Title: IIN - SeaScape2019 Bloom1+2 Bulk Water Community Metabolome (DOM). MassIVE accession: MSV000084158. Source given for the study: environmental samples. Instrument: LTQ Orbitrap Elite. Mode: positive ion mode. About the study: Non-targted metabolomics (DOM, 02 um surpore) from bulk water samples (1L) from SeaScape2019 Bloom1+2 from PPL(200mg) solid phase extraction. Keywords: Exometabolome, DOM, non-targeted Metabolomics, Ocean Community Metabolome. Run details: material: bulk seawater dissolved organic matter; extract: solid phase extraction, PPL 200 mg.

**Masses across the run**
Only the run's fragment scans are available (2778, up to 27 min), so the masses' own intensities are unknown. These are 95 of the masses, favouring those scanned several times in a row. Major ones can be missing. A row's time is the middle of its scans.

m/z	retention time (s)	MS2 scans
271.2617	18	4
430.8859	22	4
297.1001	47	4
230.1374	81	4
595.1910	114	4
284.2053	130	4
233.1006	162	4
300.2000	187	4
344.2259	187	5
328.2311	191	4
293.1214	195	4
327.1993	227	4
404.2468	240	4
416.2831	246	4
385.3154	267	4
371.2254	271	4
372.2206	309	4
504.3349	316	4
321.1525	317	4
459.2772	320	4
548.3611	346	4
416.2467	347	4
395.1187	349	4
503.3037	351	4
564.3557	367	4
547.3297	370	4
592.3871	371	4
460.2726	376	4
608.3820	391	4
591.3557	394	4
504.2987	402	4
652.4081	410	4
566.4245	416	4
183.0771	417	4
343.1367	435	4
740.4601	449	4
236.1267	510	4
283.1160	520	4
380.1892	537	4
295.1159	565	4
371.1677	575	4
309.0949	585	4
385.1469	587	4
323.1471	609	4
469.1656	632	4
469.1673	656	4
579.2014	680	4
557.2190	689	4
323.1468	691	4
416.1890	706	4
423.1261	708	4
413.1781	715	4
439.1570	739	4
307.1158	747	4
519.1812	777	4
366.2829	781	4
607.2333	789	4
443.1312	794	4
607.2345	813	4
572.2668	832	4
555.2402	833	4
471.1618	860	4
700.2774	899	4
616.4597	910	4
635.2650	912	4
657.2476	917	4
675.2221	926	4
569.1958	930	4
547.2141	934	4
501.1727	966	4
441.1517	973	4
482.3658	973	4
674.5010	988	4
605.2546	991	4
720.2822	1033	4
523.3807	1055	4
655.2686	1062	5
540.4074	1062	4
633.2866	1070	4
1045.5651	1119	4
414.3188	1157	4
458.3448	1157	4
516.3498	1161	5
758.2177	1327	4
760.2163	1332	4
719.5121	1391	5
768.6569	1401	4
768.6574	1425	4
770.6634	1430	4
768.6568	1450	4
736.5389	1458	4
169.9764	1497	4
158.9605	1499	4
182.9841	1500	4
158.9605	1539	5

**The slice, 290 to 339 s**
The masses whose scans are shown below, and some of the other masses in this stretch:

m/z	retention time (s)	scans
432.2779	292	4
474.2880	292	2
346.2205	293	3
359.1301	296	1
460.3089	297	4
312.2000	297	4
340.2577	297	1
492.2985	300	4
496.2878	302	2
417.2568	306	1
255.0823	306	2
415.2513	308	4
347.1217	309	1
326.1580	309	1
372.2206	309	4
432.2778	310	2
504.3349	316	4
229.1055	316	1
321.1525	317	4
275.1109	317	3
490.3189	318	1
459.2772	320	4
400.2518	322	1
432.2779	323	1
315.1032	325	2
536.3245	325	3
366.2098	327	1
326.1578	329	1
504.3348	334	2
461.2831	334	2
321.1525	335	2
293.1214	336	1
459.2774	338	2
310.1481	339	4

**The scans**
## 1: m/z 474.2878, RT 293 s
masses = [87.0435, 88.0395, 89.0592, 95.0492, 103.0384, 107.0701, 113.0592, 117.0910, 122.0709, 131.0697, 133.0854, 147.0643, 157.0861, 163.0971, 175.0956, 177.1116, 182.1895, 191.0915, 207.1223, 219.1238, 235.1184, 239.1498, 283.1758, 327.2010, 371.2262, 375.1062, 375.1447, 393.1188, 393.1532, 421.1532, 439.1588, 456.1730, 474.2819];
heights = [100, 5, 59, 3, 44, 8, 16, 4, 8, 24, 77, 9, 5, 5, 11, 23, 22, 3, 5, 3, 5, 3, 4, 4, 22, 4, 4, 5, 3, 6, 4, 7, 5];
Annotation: The ion is C20H44NO11+.
Peak formulas, by exact mass: 371.2262 = C16H35O9+; 207.1223 = C9H19O5+; 182.1895 = C12H24N+; 177.1116 = C8H17O4+; 175.0956 = C8H15O4+; 157.0861 = C8H13O3+; 147.0643 = C6H11O4+; 133.0854 = C6H13O3+; 131.0697 = C6H11O3+; 117.0910 = C6H13O2+; 113.0592 = C6H9O2+; 107.0701 = C4H11O3+; 103.0384 = C4H7O3+; 89.0592 = C4H9O2+; 87.0435 = C4H7O2+

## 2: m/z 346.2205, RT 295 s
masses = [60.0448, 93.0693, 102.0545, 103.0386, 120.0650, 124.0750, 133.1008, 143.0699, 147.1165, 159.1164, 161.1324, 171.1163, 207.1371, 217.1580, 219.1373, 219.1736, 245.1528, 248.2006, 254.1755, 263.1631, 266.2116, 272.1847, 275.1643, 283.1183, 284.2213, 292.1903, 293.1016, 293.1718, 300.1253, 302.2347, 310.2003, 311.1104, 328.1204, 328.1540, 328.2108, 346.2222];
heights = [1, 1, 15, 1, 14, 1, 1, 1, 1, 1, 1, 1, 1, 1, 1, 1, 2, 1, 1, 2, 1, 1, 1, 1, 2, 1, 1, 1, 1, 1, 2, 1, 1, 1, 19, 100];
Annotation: Ion C17H32NO6+, likely [M+H]+ of C17H31NO6; structure open.
Peak formulas, by exact mass: 346.2222 = C17H32NO6+ (precursor); 328.2108 = C17H30NO5+; 310.2003 = C17H28NO4+; 292.1903 = C17H26NO3+; 284.2213 = C16H30NO3+; 263.1631 = C16H23O3+; 245.1528 = C16H21O2+; 219.1373 = C14H19O2+; 217.1580 = C15H21O+; 159.1164 = C12H15+; 147.1165 = C11H15+; 120.0650 = C4H10NO3+; 102.0545 = C4H8NO2+; 60.0448 = C2H6NO+

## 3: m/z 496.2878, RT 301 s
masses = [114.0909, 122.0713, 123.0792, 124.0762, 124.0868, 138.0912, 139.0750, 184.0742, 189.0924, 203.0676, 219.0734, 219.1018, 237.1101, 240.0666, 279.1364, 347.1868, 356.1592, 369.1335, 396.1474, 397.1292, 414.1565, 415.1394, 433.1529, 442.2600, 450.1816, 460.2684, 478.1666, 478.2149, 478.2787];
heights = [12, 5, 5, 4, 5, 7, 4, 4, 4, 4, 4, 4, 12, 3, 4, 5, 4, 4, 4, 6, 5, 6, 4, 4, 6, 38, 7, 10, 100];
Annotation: Ion C26H42NO8+, likely [M+H]+ of C26H41NO8; structure open.
Peak formulas, by exact mass: 478.2787 = C26H40NO7+; 460.2684 = C26H38NO6+; 138.0912 = C8H12NO+; 123.0792 = C8H11O+; 114.0909 = C6H12NO+

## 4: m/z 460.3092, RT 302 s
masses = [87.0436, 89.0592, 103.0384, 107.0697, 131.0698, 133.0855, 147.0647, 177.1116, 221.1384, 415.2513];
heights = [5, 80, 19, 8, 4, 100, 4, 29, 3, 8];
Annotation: Tentatively PEG-10EO, CCOCCOCCOCCOCCOCCOCCOCCOCCOCCO (C20H42O10, [M+NH4]+). Likely class: Organooxygen compounds.
Structure candidates for C20H42O10 [M+NH4]+, most likely first: PEG-10EO, CCOCCOCCOCCOCCOCCOCCOCCOCCOCCO, p=54%; other, p=46%
Peak formulas, by exact mass: 415.2513 = C18H39O10+; 177.1116 = C8H17O4+; 147.0647 = C6H11O4+; 133.0855 = C6H13O3+; 131.0698 = C6H11O3+; 107.0697 = C4H11O3+; 103.0384 = C4H7O3+; 89.0592 = C4H9O2+; 87.0436 = C4H7O2+

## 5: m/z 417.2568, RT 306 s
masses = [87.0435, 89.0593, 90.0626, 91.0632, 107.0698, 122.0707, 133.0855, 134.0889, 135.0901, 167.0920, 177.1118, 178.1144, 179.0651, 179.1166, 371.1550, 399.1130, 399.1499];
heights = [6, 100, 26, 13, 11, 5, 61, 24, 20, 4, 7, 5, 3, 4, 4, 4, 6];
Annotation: Small ions: 133.0855 C6H13O3+, 122.0707 C6H8N3+, 107.0698 C4H11O3+, 89.0593 C4H9O2+, 87.0435 C4H7O2+. Possible markers: 133.0855 (polyethylene glycol unit), 89.0593 (polyethylene glycol unit). Ranked ion formulas (unconfirmed): C20H37N2O7+ 0.34. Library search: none.

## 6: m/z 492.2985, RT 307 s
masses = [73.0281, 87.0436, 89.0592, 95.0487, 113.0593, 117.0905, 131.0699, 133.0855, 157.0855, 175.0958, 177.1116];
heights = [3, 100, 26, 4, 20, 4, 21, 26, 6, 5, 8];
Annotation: [M+NH4]+ of C20H42O12; a weak lead is OCCOCCOCCOCCOCCOOCCOCCOCCOCCOCCO or something close to it.
Structure candidates for C20H42O12 [M+NH4]+, most likely first: OCCOCCOCCOCCOCCOOCCOCCOCCOCCOCCO, p=20%; other, p=80%
Peak formulas, by exact mass: 177.1116 = C8H17O4+; 175.0958 = C8H15O4+; 157.0855 = C8H13O3+; 133.0855 = C6H13O3+; 131.0699 = C6H11O3+; 113.0593 = C6H9O2+; 95.0487 = C6H7O+; 89.0592 = C4H9O2+; 87.0436 = C4H7O2+

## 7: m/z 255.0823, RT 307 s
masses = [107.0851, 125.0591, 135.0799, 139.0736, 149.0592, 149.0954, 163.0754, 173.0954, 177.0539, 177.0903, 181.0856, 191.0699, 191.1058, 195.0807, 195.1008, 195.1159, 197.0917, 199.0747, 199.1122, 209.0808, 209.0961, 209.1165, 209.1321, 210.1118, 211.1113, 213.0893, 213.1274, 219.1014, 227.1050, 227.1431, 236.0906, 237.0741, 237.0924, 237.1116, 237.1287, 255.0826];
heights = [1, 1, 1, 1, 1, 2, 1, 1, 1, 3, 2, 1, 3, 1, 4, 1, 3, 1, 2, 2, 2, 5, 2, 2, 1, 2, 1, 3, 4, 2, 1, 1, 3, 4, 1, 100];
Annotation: Probably not a sample metabolite as such: calcium adduct ion, CaC10H19N2OS+.

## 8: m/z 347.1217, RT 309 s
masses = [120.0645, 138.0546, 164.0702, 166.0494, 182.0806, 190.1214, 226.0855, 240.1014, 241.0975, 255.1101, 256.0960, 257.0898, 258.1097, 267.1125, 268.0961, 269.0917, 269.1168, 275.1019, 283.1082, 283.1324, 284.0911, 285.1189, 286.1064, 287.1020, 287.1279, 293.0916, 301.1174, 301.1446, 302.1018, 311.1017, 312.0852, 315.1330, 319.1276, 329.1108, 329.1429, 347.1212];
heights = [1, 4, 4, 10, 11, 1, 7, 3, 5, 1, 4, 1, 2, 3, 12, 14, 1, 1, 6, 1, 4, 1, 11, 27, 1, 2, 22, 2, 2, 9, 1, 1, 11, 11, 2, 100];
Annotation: Ion C17H19N2O6+, likely [M+H]+ of C17H18N2O6; structure open.
Peak formulas, by exact mass: 347.1212 = C17H19N2O6+ (precursor); 329.1108 = C17H17N2O5+; 319.1276 = C16H19N2O5+; 311.1017 = C17H15N2O4+; 302.1018 = C16H16NO5+; 301.1174 = C16H17N2O4+; 293.0916 = C17H13N2O3+; 287.1020 = C15H15N2O4+; 286.1064 = C16H16NO4+; 284.0911 = C16H14NO4+; 269.0917 = C15H13N2O3+; 268.0961 = C16H14NO3+; 267.1125 = C16H15N2O2+; 256.0960 = C15H14NO3+; 240.1014 = C15H14NO2+; 226.0855 = C14H12NO2+; 182.0806 = C9H12NO3+; 166.0494 = C8H8NO3+; 164.0702 = C9H10NO2+; 138.0546 = C7H8NO2+

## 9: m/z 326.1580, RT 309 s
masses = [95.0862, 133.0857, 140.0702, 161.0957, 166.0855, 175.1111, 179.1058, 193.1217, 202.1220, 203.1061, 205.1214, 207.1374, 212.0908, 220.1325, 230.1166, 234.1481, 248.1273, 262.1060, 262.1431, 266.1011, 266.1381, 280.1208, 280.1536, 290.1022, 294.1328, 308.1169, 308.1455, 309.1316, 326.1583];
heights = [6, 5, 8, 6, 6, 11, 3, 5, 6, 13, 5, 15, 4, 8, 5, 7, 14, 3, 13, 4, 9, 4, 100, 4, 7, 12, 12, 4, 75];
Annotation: Ion C16H24NO6+, likely [M+H]+ of C16H23NO6; structure open.
Structure candidates for C16H23NO6 [M+H]+, most likely first: COC(=O)CC1C(C(C)=CC=CC(C)C(=O)O)CNC1C(=O)O (in silico), p=9%; CC(=CC=CC(C)(C)C(=O)O)C1CNC(C(=O)O)C1CC(=O)O, p=6%; COC(=O)C(C)C=CC=C(C)C1CNC(C(=O)O)C1CC(=O)O (in silico), p=3%; other, p=82%
Peak formulas, by exact mass: 326.1583 = C16H24NO6+ (precursor); 294.1328 = C15H20NO5+; 280.1536 = C15H22NO4+; 266.1381 = C14H20NO4+; 266.1011 = C13H16NO5+; 262.1431 = C15H20NO3+; 248.1273 = C14H18NO3+; 234.1481 = C14H20NO2+; 230.1166 = C14H16NO2+; 220.1325 = C13H18NO2+; 212.0908 = C10H14NO4+; 207.1374 = C13H19O2+; 205.1214 = C13H17O2+; 203.1061 = C13H15O2+; 202.1220 = C13H16NO+; 193.1217 = C12H17O2+; 175.1111 = C12H15O+; 166.0855 = C9H12NO2+; 161.0957 = C11H13O+; 140.0702 = C7H10NO2+; 133.0857 = C6H13O3+

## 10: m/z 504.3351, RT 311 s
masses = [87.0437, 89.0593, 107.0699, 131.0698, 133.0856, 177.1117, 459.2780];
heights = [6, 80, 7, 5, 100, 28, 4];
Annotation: Tentatively CCOCCOCCOCCOCCOCCOCCOCCOCCOCCOCCO (C22H46O11, [M+NH4]+). Likely class: Organooxygen compounds.
Structure candidates for C22H46O11 [M+NH4]+, most likely first: CCOCCOCCOCCOCCOCCOCCOCCOCCOCCOCCO, p=64%; OCCOCCOCCOCCOCCCCOCCOCCOCCOCCOCCO, p=3%; other, p=33%
Peak formulas, by exact mass: 177.1117 = C8H17O4+; 133.0856 = C6H13O3+; 131.0698 = C6H11O3+; 107.0699 = C4H11O3+; 89.0593 = C4H9O2+; 87.0437 = C4H7O2+

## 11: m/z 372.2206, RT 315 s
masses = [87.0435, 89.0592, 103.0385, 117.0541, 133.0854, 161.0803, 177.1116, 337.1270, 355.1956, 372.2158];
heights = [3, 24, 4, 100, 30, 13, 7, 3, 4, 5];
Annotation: Likely COC(=O)COCCOCCOCCOCCOCCOCCO (C15H30O9, [M+NH4]+).
Structure candidates for C15H30O9 [M+NH4]+, most likely first: COC(=O)COCCOCCOCCOCCOCCOCCO, p=73%; O=C(O)CCOCCOCCOCCOCCOCCOCCO, p=5%; other, p=22%
Peak formulas, by exact mass: 355.1956 = C15H31O9+; 177.1116 = C8H17O4+ (piece *CCOCCOCCOCCO); 161.0803 = C7H13O4+; 133.0854 = C6H13O3+ (piece *CCOCCOCCO); 117.0541 = C5H9O3+; 89.0592 = C4H9O2+ (piece *CCOCCO)

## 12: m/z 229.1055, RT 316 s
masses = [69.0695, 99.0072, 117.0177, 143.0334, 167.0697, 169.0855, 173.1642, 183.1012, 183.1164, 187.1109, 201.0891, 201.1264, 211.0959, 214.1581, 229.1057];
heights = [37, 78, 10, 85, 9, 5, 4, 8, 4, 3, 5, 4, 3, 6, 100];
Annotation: The ion is C11H17O5+.
Peak formulas, by exact mass: 229.1057 = C11H17O5+ (precursor); 183.1012 = C10H15O3+; 169.0855 = C9H13O3+; 167.0697 = C9H11O3+; 143.0334 = C6H7O4+; 117.0177 = C4H5O4+; 99.0072 = C4H3O3+; 69.0695 = C5H9+

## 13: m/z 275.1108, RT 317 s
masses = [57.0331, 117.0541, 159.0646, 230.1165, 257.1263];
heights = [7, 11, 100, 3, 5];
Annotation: Tentative composition C12H19O7+.
Structure candidates for C12H18O7 [M+H]+, most likely first: 2,3-diacetyloxypropyl 4-oxopentanoate, CC(=O)CCC(=O)OCC(COC(C)=O)OC(C)=O, p=9%; CC(=O)CCC(=O)OC(COC(C)=O)COC(C)=O (in silico), p=8%; other, p=83%
Peak formulas, by exact mass: 159.0646 = C7H11O4+; 117.0541 = C5H9O3+; 57.0331 = C3H5O+

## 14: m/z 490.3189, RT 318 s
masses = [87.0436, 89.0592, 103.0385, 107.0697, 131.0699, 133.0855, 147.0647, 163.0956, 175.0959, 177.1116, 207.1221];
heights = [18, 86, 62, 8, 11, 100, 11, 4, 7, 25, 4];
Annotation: Tentatively COCCOCCOCCOCCOCCOCCOCCOCCOCCOCCO (C21H44O11, [M+NH4]+). Likely class: Organooxygen compounds.
Structure candidates for C21H44O11 [M+NH4]+, most likely first: COCCOCCOCCOCCOCCOCCOCCOCCOCCOCCO, p=53%; other, p=47%
Peak formulas, by exact mass: 177.1116 = C8H17O4+; 175.0959 = C8H15O4+; 147.0647 = C6H11O4+; 133.0855 = C6H13O3+; 131.0699 = C6H11O3+; 107.0697 = C4H11O3+; 103.0385 = C4H7O3+; 89.0592 = C4H9O2+; 87.0436 = C4H7O2+

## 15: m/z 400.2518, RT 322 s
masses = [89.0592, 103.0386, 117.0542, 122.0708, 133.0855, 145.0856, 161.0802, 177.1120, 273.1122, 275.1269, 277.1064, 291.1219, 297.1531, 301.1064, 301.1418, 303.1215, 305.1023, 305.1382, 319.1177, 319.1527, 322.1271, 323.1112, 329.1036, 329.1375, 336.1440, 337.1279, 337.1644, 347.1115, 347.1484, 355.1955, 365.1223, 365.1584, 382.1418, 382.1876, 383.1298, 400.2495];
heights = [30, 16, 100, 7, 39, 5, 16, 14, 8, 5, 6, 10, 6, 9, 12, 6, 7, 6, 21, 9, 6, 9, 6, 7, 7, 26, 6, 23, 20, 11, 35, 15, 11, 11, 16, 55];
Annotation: Losses from the precursor: C2H7N to 355.1955. Small ions: 161.0802 C7H13O4+, 145.0856 C7H13O3+, 133.0855 C6H13O3+, 122.0708 C6H8N3+, 117.0542 C5H9O3+, 103.0386 C4H7O3+, 89.0592 C4H9O2+. Possible markers: 133.0855 (polyethylene glycol unit), 89.0592 (polyethylene glycol unit). No confident formula. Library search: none.

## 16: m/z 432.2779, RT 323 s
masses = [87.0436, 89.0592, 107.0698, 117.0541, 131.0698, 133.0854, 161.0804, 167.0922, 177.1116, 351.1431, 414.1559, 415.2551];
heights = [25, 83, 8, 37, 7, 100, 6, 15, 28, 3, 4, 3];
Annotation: Likely Nonaethylene glycol, OCCOCCOCCOCCOCCOCCOCCOCCOCCO (C18H38O10, [M+NH4]+).
Structure candidates for C18H38O10 [M+NH4]+, most likely first: Nonaethylene glycol, OCCOCCOCCOCCOCCOCCOCCOCCOCCO, p=84%; other, p=16%
Peak formulas, by exact mass: 177.1116 = C8H17O4+ (piece *CCOCCOCCOCCO); 161.0804 = C7H13O4+; 133.0854 = C6H13O3+ (piece *CCOCCOCCO); 131.0698 = C6H11O3+; 117.0541 = C5H9O3+; 107.0698 = C4H11O3+ (piece *OCCOCCO); 89.0592 = C4H9O2+ (piece *CCOCCO); 87.0436 = C4H7O2+

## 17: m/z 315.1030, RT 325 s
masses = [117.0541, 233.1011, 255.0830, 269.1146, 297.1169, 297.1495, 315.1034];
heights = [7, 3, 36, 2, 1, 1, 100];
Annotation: Ion C12H20NaO8+, likely [M+Na]+ of C12H20O8; structure open. Likely class: Glycerolipids.
Structure candidates for C12H20O8 [M+Na]+, most likely first: [3-(2,3-diacetyloxypropoxy)-2-hydroxypropyl] acetate, CC(=O)OCC(O)COCC(COC(C)=O)OC(C)=O, p=33%; CC(=O)OCC(COCC(CO)OC(C)=O)OC(C)=O, p=16%; [2-(2,3-diacetyloxypropoxy)-3-hydroxypropyl] acetate, CC(=O)OCC(CO)OCC(COC(C)=O)OC(C)=O, p=9%; [3-acetyloxy-2-(2-acetyloxy-1-methoxyethoxy)propyl] acetate, COC(COC(C)=O)OC(COC(C)=O)COC(C)=O, p=3%; other, p=39%
Peak formulas, by exact mass: 315.1034 = C12H20NaO8+ (precursor); 255.0830 = C10H16NaO6+; 233.1011 = C10H17O6+; 117.0541 = C5H9O3+

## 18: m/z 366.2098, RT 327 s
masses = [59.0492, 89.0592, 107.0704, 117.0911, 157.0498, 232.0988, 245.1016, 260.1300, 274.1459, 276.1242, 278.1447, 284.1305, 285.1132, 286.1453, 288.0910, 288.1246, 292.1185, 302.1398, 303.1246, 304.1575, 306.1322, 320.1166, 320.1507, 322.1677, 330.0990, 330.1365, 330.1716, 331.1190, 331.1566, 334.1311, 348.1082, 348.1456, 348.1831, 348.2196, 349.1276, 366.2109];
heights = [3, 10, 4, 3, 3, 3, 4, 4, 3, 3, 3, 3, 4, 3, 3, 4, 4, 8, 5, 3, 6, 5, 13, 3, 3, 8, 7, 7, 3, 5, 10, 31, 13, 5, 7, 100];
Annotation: Small ions: 117.0911 C6H13O2+, 107.0704 C4H11O3+, 89.0592 C4H9O2+, 59.0492 C3H7O+. Possible markers: 89.0592 (polyethylene glycol unit). No confident formula. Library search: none.

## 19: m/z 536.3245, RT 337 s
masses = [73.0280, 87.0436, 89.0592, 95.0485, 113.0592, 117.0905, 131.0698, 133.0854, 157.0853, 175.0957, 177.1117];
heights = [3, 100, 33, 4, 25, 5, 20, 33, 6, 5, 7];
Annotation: Ion C22H50NO13+, likely [M+NH4]+ of C22H46O13; structure open.
Peak formulas, by exact mass: 177.1117 = C8H17O4+; 175.0957 = C8H15O4+; 157.0853 = C8H13O3+; 133.0854 = C6H13O3+; 131.0698 = C6H11O3+; 117.0905 = C6H13O2+; 113.0592 = C6H9O2+; 89.0592 = C4H9O2+; 87.0436 = C4H7O2+

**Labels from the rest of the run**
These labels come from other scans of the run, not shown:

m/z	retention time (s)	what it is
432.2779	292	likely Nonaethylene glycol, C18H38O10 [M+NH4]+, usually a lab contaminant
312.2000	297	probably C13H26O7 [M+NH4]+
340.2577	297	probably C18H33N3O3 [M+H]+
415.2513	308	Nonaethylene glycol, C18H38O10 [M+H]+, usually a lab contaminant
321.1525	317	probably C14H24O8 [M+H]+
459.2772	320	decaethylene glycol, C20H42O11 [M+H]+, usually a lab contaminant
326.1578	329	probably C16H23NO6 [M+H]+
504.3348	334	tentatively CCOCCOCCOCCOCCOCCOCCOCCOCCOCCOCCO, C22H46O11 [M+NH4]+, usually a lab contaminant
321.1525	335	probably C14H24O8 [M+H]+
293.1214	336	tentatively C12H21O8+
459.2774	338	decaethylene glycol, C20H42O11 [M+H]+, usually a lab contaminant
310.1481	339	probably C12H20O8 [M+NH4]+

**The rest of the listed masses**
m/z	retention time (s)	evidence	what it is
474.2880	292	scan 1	C20H44NO11+
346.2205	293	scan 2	probably C17H31NO6 [M+H]+
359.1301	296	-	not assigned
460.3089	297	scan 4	tentatively PEG-10EO, C20H42O10 [M+NH4]+, usually a lab contaminant
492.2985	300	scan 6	tentatively OCCOCCOCCOCCOCCOOCCOCCOCCOCCOCCO or an isomer, C20H42O12 [M+NH4]+, usually a lab contaminant
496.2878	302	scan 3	probably C26H41NO8 [M+H]+
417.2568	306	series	probably an ethoxylated polymer, in a series with steps of C2H4O
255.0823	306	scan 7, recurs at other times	probably a calcium adduct ion (perhaps background, or a peak's tail)
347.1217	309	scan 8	probably C17H18N2O6 [M+H]+
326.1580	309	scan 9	probably C16H23NO6 [M+H]+
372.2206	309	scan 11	likely COC(=O)COCCOCCOCCOCCOCCOCCO, C15H30O9 [M+NH4]+, usually a lab contaminant
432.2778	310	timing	probably [M+NH4]+ of the molecule that gives 415.2513 (Nonaethylene glycol), usually a lab contaminant
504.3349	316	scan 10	tentatively CCOCCOCCOCCOCCOCCOCCOCCOCCOCCOCCO, C22H46O11 [M+NH4]+, usually a lab contaminant
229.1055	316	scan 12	C11H17O5+
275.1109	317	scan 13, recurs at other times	tentatively C12H19O7+ (perhaps background, or a peak's tail)
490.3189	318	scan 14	tentatively COCCOCCOCCOCCOCCOCCOCCOCCOCCOCCO, C21H44O11 [M+NH4]+, usually a lab contaminant
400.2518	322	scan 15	not assigned
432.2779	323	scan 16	likely Nonaethylene glycol, C18H38O10 [M+NH4]+, usually a lab contaminant
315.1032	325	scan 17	probably C12H20O8 [M+Na]+
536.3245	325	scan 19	probably C22H46O13 [M+NH4]+, in a PEG-type series, so probably a contaminant
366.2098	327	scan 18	not assigned
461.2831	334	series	probably an ethoxylated polymer, in a series with steps of C2H4O

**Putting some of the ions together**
- At 308 s, 2 masses probably come from one molecule, Nonaethylene glycol (C18H38O10), usually a lab contaminant: 415.2513 [M+H]+ and 432.2778 [M+NH4]+.